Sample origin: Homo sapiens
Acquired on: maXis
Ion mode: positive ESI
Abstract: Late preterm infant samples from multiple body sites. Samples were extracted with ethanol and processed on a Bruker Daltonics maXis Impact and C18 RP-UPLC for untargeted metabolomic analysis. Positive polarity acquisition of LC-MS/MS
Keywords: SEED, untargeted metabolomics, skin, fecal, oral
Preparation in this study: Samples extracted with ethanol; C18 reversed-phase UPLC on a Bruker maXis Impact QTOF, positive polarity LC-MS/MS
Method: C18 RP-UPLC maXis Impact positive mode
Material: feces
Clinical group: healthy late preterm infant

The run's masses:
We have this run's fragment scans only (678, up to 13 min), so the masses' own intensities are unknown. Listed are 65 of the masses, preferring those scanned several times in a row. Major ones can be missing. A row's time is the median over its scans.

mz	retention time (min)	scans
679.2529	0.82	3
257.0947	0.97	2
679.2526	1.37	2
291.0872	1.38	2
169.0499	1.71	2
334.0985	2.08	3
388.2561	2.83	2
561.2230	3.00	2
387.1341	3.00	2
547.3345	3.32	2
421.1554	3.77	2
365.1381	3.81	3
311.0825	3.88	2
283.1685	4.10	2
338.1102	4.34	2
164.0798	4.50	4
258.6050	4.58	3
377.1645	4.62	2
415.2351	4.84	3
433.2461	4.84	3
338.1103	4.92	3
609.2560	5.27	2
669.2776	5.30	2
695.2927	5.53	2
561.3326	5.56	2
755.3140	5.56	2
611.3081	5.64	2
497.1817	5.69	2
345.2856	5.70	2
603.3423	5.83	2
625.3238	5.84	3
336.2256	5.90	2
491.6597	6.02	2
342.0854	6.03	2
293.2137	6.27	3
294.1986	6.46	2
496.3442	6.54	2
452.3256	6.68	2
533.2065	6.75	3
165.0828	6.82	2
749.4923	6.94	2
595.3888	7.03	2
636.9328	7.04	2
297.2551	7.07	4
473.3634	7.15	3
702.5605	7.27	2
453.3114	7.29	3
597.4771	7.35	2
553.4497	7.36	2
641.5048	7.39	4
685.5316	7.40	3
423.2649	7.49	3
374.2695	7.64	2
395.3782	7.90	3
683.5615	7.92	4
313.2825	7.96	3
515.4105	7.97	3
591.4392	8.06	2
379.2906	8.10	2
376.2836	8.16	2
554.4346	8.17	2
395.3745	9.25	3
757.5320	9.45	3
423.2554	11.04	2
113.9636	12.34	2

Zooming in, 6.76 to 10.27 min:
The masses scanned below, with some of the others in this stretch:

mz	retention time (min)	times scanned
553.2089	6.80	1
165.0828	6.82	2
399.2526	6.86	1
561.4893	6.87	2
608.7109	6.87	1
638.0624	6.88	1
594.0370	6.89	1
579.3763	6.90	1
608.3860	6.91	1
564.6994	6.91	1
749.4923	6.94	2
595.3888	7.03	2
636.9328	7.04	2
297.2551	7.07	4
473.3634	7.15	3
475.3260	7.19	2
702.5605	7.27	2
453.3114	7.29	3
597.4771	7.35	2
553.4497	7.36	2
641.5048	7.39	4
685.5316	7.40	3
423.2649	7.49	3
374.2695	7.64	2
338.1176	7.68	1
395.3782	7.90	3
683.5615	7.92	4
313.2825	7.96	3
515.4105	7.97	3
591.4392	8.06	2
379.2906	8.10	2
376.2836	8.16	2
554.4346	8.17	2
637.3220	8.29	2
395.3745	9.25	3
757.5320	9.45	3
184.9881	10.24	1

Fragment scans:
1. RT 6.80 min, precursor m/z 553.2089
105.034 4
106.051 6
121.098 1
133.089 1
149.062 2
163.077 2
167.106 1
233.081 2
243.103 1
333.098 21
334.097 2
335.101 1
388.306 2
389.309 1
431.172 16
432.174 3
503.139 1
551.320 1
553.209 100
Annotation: Ion C28H34NaO10+, likely [M+Na]+ of C28H34O10; structure open.
Possible structures for C28H34O10 [M+Na]+ (probability):
  bis[2-(2-benzoyloxyethoxy)ethyl] hexanedioate, O=C(CCCCC(=O)OCCOCCOC(=O)c1ccccc1)OCCOCCOC(=O)c1ccccc1: 0.07
  O=C(CCC(=O)OCCOCCOC(=O)c1ccccc1)OCCCOCCCOC(=O)c1ccccc1 (in silico): 0.04
  something else: 0.89
Annotated peaks:
  105.034 C7H5O+
  163.077 C10H11O2+
  243.103 C15H15O3+
  553.209 C28H34NaO10+ precursor

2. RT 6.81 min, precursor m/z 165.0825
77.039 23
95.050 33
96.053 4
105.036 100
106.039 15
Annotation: Tentative composition C10H11O2+. The selected precursor is its M+2 isotope peak.

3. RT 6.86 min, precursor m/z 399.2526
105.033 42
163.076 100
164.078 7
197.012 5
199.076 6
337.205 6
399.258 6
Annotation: Tentatively Tri(butoxyethyl)phosphate, CCCCOCCOP(=O)(OCCOCCCC)OCCOCCCC (C18H39O7P, [M+H]+). A better scan would help confirm this.
Possible structures for C18H39O7P [M+H]+ (probability):
  Tri(butoxyethyl)phosphate, CCCCOCCOP(=O)(OCCOCCCC)OCCOCCCC: 0.73
  tris[1-(2-methylpropoxy)ethyl] phosphate, CC(C)COC(C)OP(=O)(OC(C)OCC(C)C)OC(C)OCC(C)C: 0.03
  tris[2-(2-methylpropoxy)ethyl] phosphate, CC(C)COCCOP(=O)(OCCOCC(C)C)OCCOCC(C)C: 0.03
  something else: 0.21
Annotated peaks:
  105.033 C7H5O+
  163.076 C10H11O2+

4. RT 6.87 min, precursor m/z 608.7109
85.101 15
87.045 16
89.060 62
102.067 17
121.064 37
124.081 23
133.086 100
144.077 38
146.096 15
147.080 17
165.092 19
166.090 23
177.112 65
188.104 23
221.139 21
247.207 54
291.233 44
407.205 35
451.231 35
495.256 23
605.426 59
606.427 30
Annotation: By mass alone: 89.060 C4H9O2+, 87.045 C4H7O2+, 85.101 C6H13+. Formula: undetermined. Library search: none.

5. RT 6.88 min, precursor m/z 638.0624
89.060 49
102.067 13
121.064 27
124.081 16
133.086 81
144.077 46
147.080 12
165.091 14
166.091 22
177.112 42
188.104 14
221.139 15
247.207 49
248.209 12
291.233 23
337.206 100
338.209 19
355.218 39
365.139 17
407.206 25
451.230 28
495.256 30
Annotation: By mass alone: 89.060 C4H9O2+. Formula: undetermined. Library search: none.

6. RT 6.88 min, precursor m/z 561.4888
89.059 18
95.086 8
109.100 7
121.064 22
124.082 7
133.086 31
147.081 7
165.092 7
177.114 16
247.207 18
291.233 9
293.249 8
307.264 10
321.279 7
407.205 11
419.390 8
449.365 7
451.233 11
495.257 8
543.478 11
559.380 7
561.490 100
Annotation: Composition C36H65O4+; not identified further. A better scan would help confirm this.
Annotated peaks:
  95.086 C7H11+
  109.100 C8H13+
  121.064 C8H9O+
  147.081 C10H11O+
  165.092 C10H13O2+
  247.207 C17H27O+
  291.233 C19H31O2+
  293.249 C19H33O2+
  307.264 C20H35O2+
  321.279 C21H37O2+
  419.390 C28H51O2+
  449.365 C28H49O4+
  543.478 C36H63O3+ loss of H2O
  561.490 C36H65O4+ precursor

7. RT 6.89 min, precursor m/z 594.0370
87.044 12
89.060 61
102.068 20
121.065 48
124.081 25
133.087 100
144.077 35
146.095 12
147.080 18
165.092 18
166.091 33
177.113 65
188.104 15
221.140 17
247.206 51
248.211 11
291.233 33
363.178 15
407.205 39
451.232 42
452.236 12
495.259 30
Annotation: By mass alone: 89.060 C4H9O2+, 87.044 C4H7O2+. Formula: undetermined. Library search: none.

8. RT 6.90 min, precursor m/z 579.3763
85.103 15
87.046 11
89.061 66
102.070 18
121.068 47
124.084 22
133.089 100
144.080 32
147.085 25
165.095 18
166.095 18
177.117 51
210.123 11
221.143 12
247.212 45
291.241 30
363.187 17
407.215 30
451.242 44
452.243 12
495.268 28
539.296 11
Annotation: By mass alone: 89.061 C4H9O2+, 85.103 C6H13+. Formula: undetermined. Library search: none.

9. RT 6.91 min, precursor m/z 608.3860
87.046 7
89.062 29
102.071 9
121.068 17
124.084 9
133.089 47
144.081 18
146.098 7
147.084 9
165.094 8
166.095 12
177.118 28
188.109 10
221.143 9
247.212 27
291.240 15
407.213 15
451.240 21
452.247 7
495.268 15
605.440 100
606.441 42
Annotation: Tentative composition C26H58NO14+. A better scan would help confirm this.

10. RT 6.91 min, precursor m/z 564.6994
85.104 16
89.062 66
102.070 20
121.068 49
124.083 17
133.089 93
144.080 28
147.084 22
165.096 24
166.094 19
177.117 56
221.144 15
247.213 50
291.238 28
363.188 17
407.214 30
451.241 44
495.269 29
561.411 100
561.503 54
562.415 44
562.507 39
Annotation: By mass alone: 89.062 C4H9O2+. Formula: undetermined. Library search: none.

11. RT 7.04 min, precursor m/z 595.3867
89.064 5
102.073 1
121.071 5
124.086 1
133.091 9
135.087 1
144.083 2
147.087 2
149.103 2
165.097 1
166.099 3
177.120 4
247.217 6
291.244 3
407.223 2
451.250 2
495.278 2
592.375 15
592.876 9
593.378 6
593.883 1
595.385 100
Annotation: Tentative composition C31H56NaO9+. A better scan would help confirm this.

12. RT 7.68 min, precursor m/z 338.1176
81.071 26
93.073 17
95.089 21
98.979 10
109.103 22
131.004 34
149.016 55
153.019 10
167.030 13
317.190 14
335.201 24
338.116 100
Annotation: By mass alone: 109.103 C8H13+, 81.071 C6H9+. Formula: undetermined. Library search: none.

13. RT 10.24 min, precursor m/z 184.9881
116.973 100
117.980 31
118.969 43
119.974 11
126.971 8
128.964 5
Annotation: Reads as inorganic or metal-containing ion.

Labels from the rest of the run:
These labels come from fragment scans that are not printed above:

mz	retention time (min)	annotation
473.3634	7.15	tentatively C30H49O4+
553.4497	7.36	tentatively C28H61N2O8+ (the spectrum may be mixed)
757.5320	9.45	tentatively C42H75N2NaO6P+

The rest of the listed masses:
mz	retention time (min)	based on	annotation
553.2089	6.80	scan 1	probably C28H34O10 [M+Na]+
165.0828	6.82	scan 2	perhaps an isotope peak of C10H11O2+
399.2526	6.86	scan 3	tentatively Tri(butoxyethyl)phosphate, C18H39O7P [M+H]+, usually a lab contaminant
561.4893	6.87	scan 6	probably C36H65O4+
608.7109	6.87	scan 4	unknown
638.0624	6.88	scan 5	unknown
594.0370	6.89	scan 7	unknown
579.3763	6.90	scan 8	unknown
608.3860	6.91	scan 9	tentatively C26H58NO14+
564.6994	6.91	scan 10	unknown
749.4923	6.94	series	likely an ethoxylated polymer, in a series 44.026 Da apart in neutral mass
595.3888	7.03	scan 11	tentatively C31H56NaO9+
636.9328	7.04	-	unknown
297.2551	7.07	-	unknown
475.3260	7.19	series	likely an ethoxylated polymer, in a series 44.026 Da apart in neutral mass
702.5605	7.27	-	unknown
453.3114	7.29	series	likely an ethoxylated polymer, in a series 44.026 Da apart in neutral mass
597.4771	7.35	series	likely an ethoxylated polymer, in a series 44.026 Da apart in neutral mass
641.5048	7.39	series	likely an ethoxylated polymer, in a series 44.026 Da apart in neutral mass
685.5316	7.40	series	likely an ethoxylated polymer, in a series 44.026 Da apart in neutral mass
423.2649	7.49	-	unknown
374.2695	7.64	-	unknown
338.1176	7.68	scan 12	unknown
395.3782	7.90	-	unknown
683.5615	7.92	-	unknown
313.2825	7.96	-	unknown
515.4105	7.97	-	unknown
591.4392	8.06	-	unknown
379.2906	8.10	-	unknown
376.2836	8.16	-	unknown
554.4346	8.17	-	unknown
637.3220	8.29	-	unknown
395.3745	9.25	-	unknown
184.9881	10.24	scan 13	probably an inorganic or metal-containing ion